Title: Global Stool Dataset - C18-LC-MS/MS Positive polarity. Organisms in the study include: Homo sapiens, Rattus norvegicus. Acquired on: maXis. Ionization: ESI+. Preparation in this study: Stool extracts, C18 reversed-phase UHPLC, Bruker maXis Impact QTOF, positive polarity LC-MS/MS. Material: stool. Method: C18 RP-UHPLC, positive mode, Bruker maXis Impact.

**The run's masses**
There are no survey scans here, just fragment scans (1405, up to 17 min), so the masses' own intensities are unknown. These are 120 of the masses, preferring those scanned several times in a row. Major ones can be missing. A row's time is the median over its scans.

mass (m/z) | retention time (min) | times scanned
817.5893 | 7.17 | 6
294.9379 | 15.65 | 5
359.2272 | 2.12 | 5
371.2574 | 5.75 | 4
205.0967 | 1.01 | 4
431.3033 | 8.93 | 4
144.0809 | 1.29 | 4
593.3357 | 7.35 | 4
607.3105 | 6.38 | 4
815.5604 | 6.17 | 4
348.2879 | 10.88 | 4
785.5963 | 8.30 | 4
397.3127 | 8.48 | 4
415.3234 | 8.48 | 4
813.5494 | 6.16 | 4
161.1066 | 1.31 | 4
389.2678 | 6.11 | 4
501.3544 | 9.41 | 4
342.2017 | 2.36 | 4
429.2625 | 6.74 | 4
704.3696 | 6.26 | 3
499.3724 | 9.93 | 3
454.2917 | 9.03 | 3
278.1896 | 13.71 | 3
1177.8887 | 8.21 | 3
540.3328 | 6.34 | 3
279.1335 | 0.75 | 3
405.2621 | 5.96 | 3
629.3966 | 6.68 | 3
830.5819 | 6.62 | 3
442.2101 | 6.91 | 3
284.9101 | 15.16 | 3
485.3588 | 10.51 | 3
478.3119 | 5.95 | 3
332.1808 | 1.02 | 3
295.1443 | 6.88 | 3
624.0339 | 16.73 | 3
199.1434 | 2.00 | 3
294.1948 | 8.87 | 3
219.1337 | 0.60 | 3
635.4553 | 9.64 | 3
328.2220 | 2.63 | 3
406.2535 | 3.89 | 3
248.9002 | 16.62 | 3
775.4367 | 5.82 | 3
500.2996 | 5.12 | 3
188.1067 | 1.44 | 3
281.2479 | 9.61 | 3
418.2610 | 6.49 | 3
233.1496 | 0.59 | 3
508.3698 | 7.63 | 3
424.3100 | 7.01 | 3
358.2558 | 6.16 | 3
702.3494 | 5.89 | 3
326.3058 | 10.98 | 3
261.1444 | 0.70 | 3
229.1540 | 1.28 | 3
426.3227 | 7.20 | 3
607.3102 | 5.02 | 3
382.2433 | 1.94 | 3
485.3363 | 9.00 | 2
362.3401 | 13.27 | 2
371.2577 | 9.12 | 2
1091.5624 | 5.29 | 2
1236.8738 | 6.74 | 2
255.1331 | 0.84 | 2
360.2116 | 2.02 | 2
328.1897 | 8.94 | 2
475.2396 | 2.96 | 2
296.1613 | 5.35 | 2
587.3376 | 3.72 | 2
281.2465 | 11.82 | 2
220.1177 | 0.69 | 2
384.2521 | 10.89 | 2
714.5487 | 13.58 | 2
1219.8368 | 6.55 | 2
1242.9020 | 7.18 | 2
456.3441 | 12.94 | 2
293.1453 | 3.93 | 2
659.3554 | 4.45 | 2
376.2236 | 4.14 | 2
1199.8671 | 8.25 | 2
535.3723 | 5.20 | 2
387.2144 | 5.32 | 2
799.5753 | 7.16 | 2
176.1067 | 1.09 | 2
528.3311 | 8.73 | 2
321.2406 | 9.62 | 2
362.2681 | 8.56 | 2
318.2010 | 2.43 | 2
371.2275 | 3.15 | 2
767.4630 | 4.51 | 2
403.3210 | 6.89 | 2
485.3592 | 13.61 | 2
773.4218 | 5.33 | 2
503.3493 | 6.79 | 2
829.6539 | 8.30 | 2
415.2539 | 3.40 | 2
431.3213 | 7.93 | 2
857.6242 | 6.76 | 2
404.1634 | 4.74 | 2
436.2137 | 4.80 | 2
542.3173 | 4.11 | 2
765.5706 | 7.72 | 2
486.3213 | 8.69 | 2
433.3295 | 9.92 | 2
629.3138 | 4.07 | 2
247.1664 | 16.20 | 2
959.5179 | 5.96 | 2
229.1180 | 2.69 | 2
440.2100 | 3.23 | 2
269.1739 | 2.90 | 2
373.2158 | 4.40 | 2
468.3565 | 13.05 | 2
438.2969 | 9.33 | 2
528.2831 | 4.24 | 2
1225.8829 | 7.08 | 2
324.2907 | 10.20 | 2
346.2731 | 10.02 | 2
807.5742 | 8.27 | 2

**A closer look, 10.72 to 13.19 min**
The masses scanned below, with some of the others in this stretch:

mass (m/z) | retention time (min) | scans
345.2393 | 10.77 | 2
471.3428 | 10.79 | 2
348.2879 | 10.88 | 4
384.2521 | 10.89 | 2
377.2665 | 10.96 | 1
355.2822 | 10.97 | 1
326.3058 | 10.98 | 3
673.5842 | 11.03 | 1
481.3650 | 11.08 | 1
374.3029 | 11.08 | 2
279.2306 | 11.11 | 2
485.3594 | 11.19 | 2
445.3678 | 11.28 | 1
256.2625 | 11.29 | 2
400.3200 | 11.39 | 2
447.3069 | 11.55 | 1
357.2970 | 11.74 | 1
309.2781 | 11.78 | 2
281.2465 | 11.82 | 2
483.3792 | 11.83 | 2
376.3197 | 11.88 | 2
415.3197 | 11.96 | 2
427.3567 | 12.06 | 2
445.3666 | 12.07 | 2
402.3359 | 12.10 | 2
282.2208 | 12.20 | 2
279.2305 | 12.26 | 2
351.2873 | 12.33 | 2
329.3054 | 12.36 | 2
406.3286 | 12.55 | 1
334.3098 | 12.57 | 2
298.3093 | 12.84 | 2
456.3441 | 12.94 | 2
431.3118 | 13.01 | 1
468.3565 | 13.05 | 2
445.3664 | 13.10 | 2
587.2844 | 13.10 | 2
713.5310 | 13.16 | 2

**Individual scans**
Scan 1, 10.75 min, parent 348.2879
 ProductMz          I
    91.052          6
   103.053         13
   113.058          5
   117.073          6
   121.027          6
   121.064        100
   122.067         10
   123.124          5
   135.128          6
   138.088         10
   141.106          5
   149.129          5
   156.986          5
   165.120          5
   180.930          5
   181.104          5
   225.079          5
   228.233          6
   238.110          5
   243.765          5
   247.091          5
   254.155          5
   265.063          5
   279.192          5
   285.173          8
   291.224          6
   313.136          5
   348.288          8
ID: The ion is C22H38NO2+. Confidence 0.99.
Assigned peaks: m/z 91.052 C7H7+ | m/z 103.053 C8H7+ | m/z 113.058 C6H9O2+ | m/z 121.027 C7H5O2+ | m/z 121.064 C8H9O+ | m/z 228.233 C14H30NO+ loss of C8H8O | m/z 348.288 C22H38NO2+ precursor

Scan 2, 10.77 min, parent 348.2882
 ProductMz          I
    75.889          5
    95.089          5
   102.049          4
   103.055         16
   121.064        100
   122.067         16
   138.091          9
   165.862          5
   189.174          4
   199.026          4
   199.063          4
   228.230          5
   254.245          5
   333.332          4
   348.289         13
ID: The ion is C22H38NO2+. Confidence 0.99.
Assigned peaks: m/z 103.055 C8H7+ | m/z 121.064 C8H9O+ | m/z 138.091 C8H12NO+ | m/z 228.230 C14H30NO+ loss of C8H8O | m/z 254.245 C16H32NO+ loss of C6H6O | m/z 348.289 C22H38NO2+ precursor

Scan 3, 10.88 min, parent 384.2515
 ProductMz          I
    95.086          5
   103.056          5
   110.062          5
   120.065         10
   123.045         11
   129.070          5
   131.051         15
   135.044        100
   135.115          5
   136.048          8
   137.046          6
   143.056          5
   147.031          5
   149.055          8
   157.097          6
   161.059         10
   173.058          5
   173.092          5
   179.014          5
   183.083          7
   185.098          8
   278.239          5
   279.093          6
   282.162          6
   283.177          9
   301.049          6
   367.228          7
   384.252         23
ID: The ion is C24H34NO3+. Confidence 0.92. Likely class: Benzodioxoles.
Assigned peaks: m/z 95.086 C7H11+ | m/z 120.065 C4H10NO3+ | m/z 123.045 C7H7O2+ | m/z 129.070 C10H9+ | m/z 135.044 C8H7O2+ | m/z 135.115 C10H15+ | m/z 161.059 C10H9O2+ | m/z 173.058 C11H9O2+ | m/z 185.098 C13H13O+ loss of C11H21NO2 | m/z 367.228 C24H31O3+ loss of NH3 | m/z 384.252 C24H34NO3+ precursor

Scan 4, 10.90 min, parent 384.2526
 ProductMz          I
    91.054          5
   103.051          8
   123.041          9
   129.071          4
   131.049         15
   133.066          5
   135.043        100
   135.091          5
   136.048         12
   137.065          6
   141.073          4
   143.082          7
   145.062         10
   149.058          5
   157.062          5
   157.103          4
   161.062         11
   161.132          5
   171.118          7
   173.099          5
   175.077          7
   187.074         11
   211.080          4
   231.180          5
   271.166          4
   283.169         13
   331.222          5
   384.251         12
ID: The ion is C24H34NO3+. Confidence 0.99. Likely class: Benzodioxoles.
Assigned peaks: m/z 91.054 C7H7+ | m/z 129.071 C10H9+ | m/z 131.049 C9H7O+ | m/z 133.066 C9H9O+ | m/z 135.043 C8H7O2+ | m/z 149.058 C9H9O2+ | m/z 161.132 C12H17+ | m/z 171.118 C13H15+ | m/z 187.074 C12H11O2+ loss of C12H23NO | m/z 271.166 C18H23O2+ loss of C6H11NO | m/z 283.169 C19H23O2+ loss of C5H11NO | m/z 331.222 C21H31O3+ loss of C3H3N | m/z 384.251 C24H34NO3+ precursor

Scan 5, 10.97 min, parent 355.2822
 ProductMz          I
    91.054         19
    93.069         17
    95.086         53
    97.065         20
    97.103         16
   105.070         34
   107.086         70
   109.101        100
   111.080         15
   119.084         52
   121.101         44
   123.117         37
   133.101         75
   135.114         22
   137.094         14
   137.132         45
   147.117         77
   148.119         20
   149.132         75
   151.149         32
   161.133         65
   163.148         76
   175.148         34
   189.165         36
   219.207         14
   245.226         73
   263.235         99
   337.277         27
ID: Ion C21H39O4+, likely [M+H]+ of C21H38O4; structure open. Confidence 0.98.
Assigned peaks: m/z 91.054 C7H7+ | m/z 93.069 C7H9+ | m/z 95.086 C7H11+ | m/z 97.065 C6H9O+ | m/z 105.070 C8H9+ | m/z 107.086 C8H11+ | m/z 109.101 C8H13+ | m/z 111.080 C7H11O+ | m/z 119.084 C9H11+ | m/z 121.101 C9H13+ | m/z 123.117 C9H15+ | m/z 133.101 C10H13+ | m/z 135.114 C10H15+ | m/z 137.094 C9H13O+ | m/z 137.132 C10H17+ | m/z 147.117 C11H15+ | m/z 149.132 C11H17+ | m/z 151.149 C11H19+ | m/z 161.133 C12H17+ | m/z 163.148 C12H19+ loss of C9H20O4 | m/z 175.148 C13H19+ | m/z 189.165 C14H21+ | m/z 245.226 C18H29+ | m/z 263.235 C18H31O+ loss of C3H8O3

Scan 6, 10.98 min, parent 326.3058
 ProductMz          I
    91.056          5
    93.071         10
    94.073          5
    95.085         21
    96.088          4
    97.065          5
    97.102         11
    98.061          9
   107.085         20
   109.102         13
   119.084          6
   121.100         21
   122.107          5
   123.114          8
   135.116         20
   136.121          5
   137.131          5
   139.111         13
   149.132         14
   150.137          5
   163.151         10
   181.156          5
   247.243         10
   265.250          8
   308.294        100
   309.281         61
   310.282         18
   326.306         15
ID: Lipid NAE 18:1 (C20H39NO2, [M+H]+); chains and positions are not fixed. Confidence 0.91.
Assigned peaks: m/z 91.056 C7H7+ | m/z 93.071 C7H9+ | m/z 95.085 C7H11+ | m/z 97.065 C6H9O+ | m/z 97.102 C7H13+ | m/z 98.061 C5H8NO+ | m/z 107.085 C8H11+ | m/z 109.102 C8H13+ | m/z 119.084 C9H11+ | m/z 121.100 C9H13+ | m/z 135.116 C10H15+ | m/z 137.131 C10H17+ loss of C10H23NO2 | m/z 139.111 C9H15O+ loss of C11H25NO | m/z 149.132 C11H17+ | m/z 247.243 C18H31+ | m/z 265.250 C18H33O+ loss of C2H7NO | m/z 308.294 C20H38NO+ loss of H2O | m/z 309.281 C20H37O2+ loss of NH3 | m/z 326.306 C20H40NO2+ precursor

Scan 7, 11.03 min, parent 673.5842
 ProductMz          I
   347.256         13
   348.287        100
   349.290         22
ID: Comes out with scan 6, and the two masses fit one molecule, C20H39NO2, as [M+H]+ there and [2M+Na]+ here. The ion is then C40H78N2NaO4+.

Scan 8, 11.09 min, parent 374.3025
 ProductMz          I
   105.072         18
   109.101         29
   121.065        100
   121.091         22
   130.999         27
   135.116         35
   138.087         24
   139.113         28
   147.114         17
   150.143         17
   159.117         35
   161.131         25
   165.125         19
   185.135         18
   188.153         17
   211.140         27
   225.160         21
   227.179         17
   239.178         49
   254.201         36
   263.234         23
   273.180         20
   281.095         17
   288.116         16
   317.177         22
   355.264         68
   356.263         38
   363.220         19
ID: Best ion formula, uncertain: C24H40NO2+. This scan alone may not settle the call. Much of the strong signal is not assigned to this ion.

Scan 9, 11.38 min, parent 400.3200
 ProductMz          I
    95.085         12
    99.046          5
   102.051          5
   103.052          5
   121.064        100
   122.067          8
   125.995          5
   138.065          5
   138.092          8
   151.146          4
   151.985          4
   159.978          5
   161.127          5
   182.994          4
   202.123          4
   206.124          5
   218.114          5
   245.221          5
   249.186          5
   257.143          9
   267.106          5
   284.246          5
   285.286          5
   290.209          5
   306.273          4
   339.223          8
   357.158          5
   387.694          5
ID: The ion is C26H42NO2+. Confidence 0.98.
Assigned peaks: m/z 95.085 C7H11+ | m/z 103.052 C8H7+ | m/z 121.064 C8H9O+ | m/z 138.092 C8H12NO+ | m/z 151.146 C11H19+ | m/z 202.123 C13H16NO+ loss of C13H26O | m/z 249.186 C16H25O2+ loss of C10H17N | m/z 290.209 C18H28NO2+ loss of C8H14

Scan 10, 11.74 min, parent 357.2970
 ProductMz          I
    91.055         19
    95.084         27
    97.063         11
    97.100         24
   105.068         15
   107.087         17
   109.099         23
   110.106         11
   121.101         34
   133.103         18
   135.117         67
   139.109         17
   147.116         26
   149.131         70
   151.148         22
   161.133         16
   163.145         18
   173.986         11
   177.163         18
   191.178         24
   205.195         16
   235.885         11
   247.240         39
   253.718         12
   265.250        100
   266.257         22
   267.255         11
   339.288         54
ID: Ion C21H41O4+, likely [M+H]+ of C21H40O4; structure open. Confidence 0.76.
Assigned peaks: m/z 91.055 C7H7+ | m/z 95.084 C7H11+ | m/z 97.063 C6H9O+ | m/z 97.100 C7H13+ | m/z 105.068 C8H9+ | m/z 121.101 C9H13+ | m/z 135.117 C10H15+ | m/z 147.116 C11H15+ | m/z 149.131 C11H17+ | m/z 151.148 C11H19+ | m/z 161.133 C12H17+ | m/z 177.163 C13H21+ | m/z 191.178 C14H23+ | m/z 247.240 C18H31+ | m/z 265.250 C18H33O+ loss of C3H8O3 | m/z 339.288 C21H39O3+ loss of H2O

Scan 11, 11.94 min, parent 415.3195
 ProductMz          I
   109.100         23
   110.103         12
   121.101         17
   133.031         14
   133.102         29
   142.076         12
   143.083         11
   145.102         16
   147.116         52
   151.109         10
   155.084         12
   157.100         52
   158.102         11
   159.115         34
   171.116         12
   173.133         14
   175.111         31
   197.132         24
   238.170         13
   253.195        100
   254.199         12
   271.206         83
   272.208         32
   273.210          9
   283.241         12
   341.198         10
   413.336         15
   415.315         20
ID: Likely diosgenin, CC1CCC2(OC1)OC1CC3C4CC=C5CC(O)CCC5(C)C4CCC3(C)C1C2C (C27H42O3, [M+H]+). Confidence 0.75.
Assigned peaks: m/z 109.100 C8H13+ | m/z 121.101 C9H13+ | m/z 133.102 C10H13+ | m/z 145.102 C11H13+ | m/z 147.116 C11H15+ | m/z 155.084 C12H11+ | m/z 157.100 C12H13+ | m/z 159.115 C12H15+ | m/z 171.116 C13H15+ | m/z 173.133 C13H17+ | m/z 175.111 C12H15O+ | m/z 197.132 C15H17+ | m/z 253.195 C19H25+ loss of C8H18O3 | m/z 271.206 C19H27O+ loss of C8H16O2 | m/z 283.241 C21H31+ loss of C6H12O3 | m/z 415.315 C27H43O3+ precursor
Possible structures for C27H42O3 [M+H]+ (probability): 0.75 diosgenin, CC1CCC2(OC1)OC1CC3C4CC=C5CC(O)CCC5(C)C4CCC3(C)C1C2C | 0.05 CC1CCC2(OC1)OC1CC3C4CC(O)C5CC=CCC5(C)C4CCC3(C)C1C2C | 0.04 Pseudodiosgenin, CC1=C(CCC(C)CO)OC2CC3C4CC=C5CC(O)CCC5(C)C4CCC3(C)C12 | 0.03 CC1CCC2(OC1)OC1C(O)C3C4CCC5CC=CCC5(C)C4CCC3(C)C1C2C | 0.13 something else

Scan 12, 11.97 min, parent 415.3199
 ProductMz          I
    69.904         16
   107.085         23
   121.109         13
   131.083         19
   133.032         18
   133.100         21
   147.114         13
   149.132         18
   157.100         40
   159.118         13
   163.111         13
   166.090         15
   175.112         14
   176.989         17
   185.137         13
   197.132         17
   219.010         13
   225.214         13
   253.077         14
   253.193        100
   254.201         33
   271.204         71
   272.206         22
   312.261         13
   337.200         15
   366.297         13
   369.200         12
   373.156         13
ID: The ion is C27H43O3+. Confidence 0.97.
Assigned peaks: m/z 107.085 C8H11+ | m/z 133.100 C10H13+ | m/z 149.132 C11H17+ | m/z 157.100 C12H13+ | m/z 159.118 C12H15+ | m/z 163.111 C11H15O+ | m/z 175.112 C12H15O+ | m/z 197.132 C15H17+ | m/z 253.193 C19H25+ loss of C8H18O3 | m/z 271.204 C19H27O+ loss of C8H16O2
Possible structures for C27H42O3 [M+H]+ (probability): 0.05 Pseudodiosgenin, CC1=C(CCC(C)CO)OC2CC3C4CC=C5CC(O)CCC5(C)C4CCC3(C)C12 | 0.05 3beta-HYDROXYISOALLOSPIROST-9(11)-ENE, CC1CCC2(OC1)OC1CC3C4CCC5CC(O)CCC5(C)C4=CCC3(C)C1C2C | 0.03 diosgenin, CC1CCC2(OC1)OC1CC3C4CC=C5CC(O)CCC5(C)C4CCC3(C)C1C2C | 0.87 something else

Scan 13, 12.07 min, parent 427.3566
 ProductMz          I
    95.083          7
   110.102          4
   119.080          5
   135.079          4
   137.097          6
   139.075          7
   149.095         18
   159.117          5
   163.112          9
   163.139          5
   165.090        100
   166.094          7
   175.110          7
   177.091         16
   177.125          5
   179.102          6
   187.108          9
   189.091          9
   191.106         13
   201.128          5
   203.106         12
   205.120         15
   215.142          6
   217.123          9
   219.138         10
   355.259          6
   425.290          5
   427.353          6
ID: The ion is C29H47O2+. Confidence 0.94.
Assigned peaks: m/z 135.079 C9H11O+ | m/z 137.097 C9H13O+ | m/z 139.075 C8H11O2+ | m/z 149.095 C10H13O+ | m/z 159.117 C12H15+ | m/z 163.112 C11H15O+ | m/z 165.090 C10H13O2+ | m/z 175.110 C12H15O+ | m/z 177.091 C11H13O2+ | m/z 177.125 C12H17O+ | m/z 189.091 C12H13O2+ | m/z 191.106 C12H15O2+ | m/z 201.128 C14H17O+ | m/z 203.106 C13H15O2+ | m/z 205.120 C13H17O2+ | m/z 215.142 C15H19O+ | m/z 217.123 C14H17O2+ | m/z 219.138 C14H19O2+ | m/z 355.259 C24H35O2+ loss of C5H12 | m/z 427.353 C29H47O2+ precursor
Possible structures for C29H46O2 [M+H]+ (probability): 0.48 CC(C)=CCCC(C)=CCCC(C)CCCC1(C)CCc2c(C)c(O)c(C)c(C)c2O1 | 0.52 something else

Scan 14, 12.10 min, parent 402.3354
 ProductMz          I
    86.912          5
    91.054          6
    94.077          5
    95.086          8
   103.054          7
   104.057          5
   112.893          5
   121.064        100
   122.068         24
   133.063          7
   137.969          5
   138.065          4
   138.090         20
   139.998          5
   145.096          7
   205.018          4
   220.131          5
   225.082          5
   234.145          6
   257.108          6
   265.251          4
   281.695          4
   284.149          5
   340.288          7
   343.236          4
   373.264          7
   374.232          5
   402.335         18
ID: Ion C26H44NO2+, likely [M+H]+ of C26H43NO2; structure open. Confidence 0.78.
Assigned peaks: m/z 91.054 C7H7+ | m/z 95.086 C7H11+ | m/z 103.054 C8H7+ | m/z 121.064 C8H9O+ | m/z 133.063 C9H9O+ | m/z 138.090 C8H12NO+ | m/z 220.131 C13H18NO2+ loss of C13H26 | m/z 265.251 C18H33O+ loss of C8H11NO | m/z 402.335 C26H44NO2+ precursor

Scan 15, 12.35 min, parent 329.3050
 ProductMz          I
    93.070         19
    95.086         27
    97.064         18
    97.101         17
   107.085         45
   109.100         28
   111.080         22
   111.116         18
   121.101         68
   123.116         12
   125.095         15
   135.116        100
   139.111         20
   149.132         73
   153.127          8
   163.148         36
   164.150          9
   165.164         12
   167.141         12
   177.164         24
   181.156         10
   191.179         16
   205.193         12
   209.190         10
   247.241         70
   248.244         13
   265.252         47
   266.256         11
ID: Ion C20H41O3+, likely [M+H]+ of C20H40O3; structure open. Confidence 0.97.
Assigned peaks: m/z 93.070 C7H9+ | m/z 95.086 C7H11+ | m/z 97.064 C6H9O+ | m/z 97.101 C7H13+ | m/z 107.085 C8H11+ | m/z 109.100 C8H13+ | m/z 111.080 C7H11O+ | m/z 111.116 C8H15+ | m/z 121.101 C9H13+ | m/z 123.116 C9H15+ | m/z 125.095 C8H13O+ | m/z 135.116 C10H15+ | m/z 139.111 C9H15O+ | m/z 149.132 C11H17+ | m/z 153.127 C10H17O+ | m/z 163.148 C12H19+ | m/z 165.164 C12H21+ | m/z 167.141 C11H19O+ | m/z 177.164 C13H21+ | m/z 247.241 C18H31+ | m/z 265.252 C18H33O+
Possible structures for C20H40O3 [M+H]+ (probability): 0.08 ethyl 18-hydroxyoctadecanoate, CCOC(=O)CCCCCCCCCCCCCCCCCO | 0.06 ethyl 12-hydroxyoctadecanoate, CCCCCCC(O)CCCCCCCCCCC(=O)OCC | 0.04 ethyl 10-hydroxyoctadecanoate, CCCCCCCCC(O)CCCCCCCCC(=O)OCC | 0.82 something else

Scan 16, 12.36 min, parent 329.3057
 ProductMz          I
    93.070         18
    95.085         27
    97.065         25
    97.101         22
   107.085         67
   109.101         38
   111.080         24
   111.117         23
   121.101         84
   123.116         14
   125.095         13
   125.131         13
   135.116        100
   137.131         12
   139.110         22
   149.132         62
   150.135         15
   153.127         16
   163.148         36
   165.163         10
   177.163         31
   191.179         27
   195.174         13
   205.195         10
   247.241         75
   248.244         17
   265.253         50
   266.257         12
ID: Ion C20H41O3+, likely [M+H]+ of C20H40O3; structure open. Confidence 0.97. Likely class: Fatty Acyls.
Assigned peaks: m/z 93.070 C7H9+ | m/z 95.085 C7H11+ | m/z 97.065 C6H9O+ | m/z 97.101 C7H13+ | m/z 107.085 C8H11+ | m/z 109.101 C8H13+ | m/z 111.080 C7H11O+ | m/z 111.117 C8H15+ | m/z 121.101 C9H13+ | m/z 123.116 C9H15+ | m/z 125.095 C8H13O+ | m/z 125.131 C9H17+ | m/z 135.116 C10H15+ | m/z 137.131 C10H17+ | m/z 139.110 C9H15O+ | m/z 149.132 C11H17+ | m/z 153.127 C10H17O+ | m/z 163.148 C12H19+ | m/z 165.163 C12H21+ | m/z 177.163 C13H21+ | m/z 247.241 C18H31+ | m/z 265.253 C18H33O+
Possible structures for C20H40O3 [M+H]+ (probability): 0.08 ethyl 18-hydroxyoctadecanoate, CCOC(=O)CCCCCCCCCCCCCCCCCO | 0.06 ethyl 12-hydroxyoctadecanoate, CCCCCCC(O)CCCCCCCCCCC(=O)OCC | 0.04 ethyl 10-hydroxyoctadecanoate, CCCCCCCCC(O)CCCCCCCCC(=O)OCC | 0.82 something else

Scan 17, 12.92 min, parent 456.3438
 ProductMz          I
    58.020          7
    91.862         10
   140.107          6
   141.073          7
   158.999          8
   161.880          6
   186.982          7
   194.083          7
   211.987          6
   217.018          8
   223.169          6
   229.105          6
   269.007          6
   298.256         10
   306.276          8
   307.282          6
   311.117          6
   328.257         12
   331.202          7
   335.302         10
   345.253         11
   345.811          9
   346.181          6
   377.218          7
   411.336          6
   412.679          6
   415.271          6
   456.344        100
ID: Best ion formula, uncertain: C29H46NO3+. This scan alone may not settle the call.

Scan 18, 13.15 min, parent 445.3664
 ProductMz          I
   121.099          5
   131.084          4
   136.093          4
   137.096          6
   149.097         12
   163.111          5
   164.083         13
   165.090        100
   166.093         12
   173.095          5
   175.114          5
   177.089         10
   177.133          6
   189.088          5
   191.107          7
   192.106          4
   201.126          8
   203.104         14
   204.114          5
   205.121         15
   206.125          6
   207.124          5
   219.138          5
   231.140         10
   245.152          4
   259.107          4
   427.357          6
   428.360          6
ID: The ion is C29H49O3+. Confidence 1.00.
Assigned peaks: m/z 121.099 C9H13+ | m/z 131.084 C10H11+ | m/z 137.096 C9H13O+ | m/z 149.097 C10H13O+ | m/z 163.111 C11H15O+ | m/z 165.090 C10H13O2+ | m/z 173.095 C12H13O+ | m/z 177.089 C11H13O2+ | m/z 189.088 C12H13O2+ | m/z 191.107 C12H15O2+ | m/z 201.126 C14H17O+ | m/z 203.104 C13H15O2+ | m/z 205.121 C13H17O2+ | m/z 219.138 C14H19O2+ | m/z 245.152 C16H21O2+ | m/z 427.357 C29H47O2+ loss of H2O
Possible structures for C29H48O3 [M+H]+ (probability): 0.07 Cc1c(C)c2c(c(C)c1O)CC(=O)C(C)(CCCC(C)CCCC(C)CCCC(C)C)O2 | 0.05 Cc1c(C)c2c(c(C)c1O)CCC(C)(CCCC(C)CCCC(C)CCCC(C)C=O)O2 (in silico) | 0.88 something else

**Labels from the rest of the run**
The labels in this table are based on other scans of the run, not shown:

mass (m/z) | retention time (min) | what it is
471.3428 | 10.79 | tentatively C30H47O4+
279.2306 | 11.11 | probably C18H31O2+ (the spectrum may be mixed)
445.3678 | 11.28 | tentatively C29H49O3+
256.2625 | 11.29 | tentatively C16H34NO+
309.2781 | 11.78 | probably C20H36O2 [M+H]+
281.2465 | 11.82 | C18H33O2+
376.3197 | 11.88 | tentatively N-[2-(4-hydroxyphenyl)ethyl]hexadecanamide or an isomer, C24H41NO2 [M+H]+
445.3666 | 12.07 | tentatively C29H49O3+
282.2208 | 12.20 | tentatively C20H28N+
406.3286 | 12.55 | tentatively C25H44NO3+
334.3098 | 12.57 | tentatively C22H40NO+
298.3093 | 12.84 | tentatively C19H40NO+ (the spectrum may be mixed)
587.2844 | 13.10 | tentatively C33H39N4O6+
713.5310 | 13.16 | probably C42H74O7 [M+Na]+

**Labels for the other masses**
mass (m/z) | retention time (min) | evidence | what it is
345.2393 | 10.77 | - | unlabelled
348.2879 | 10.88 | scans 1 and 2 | C22H38NO2+
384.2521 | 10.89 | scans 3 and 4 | C24H34NO3+
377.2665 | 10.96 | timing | probably [M+Na]+ of the molecule that gives 355.2822 (C21H38O4)
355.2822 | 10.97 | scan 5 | probably C21H38O4 [M+H]+
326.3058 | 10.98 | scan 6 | NAE 18:1, C20H39NO2 [M+H]+
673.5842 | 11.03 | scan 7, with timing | probably [2M+Na]+ of the molecule that gives 326.3058 (NAE 18:1)
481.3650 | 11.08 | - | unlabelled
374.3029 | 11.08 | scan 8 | tentatively C24H40NO2+ (the spectrum may be mixed)
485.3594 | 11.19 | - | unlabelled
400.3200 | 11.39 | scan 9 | C26H42NO2+
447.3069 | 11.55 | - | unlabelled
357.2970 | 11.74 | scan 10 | probably C21H40O4 [M+H]+
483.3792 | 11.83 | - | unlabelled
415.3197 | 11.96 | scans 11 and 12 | likely diosgenin, C27H42O3 [M+H]+
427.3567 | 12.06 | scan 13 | C29H47O2+
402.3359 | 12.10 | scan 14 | probably C26H43NO2 [M+H]+
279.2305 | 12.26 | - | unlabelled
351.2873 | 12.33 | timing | probably [M+Na]+ of the molecule that gives 329.3054 (C20H40O3)
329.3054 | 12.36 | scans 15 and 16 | probably C20H40O3 [M+H]+
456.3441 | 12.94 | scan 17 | tentatively C29H46NO3+
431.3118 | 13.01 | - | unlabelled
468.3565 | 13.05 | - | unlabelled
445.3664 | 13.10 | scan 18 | C29H49O3+

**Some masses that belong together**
- At 10.97 min, 2 masses probably come from one molecule, C21H38O4: 355.2822 [M+H]+ and 377.2665 [M+Na]+.
- At 10.98 min, 2 masses probably come from one molecule, NAE 18:1 (C20H39NO2): 326.3058 [M+H]+ and 673.5842 [2M+Na]+.
- At 12.36 min, 2 masses probably come from one molecule, C20H40O3: 329.3054 [M+H]+ and 351.2873 [M+Na]+.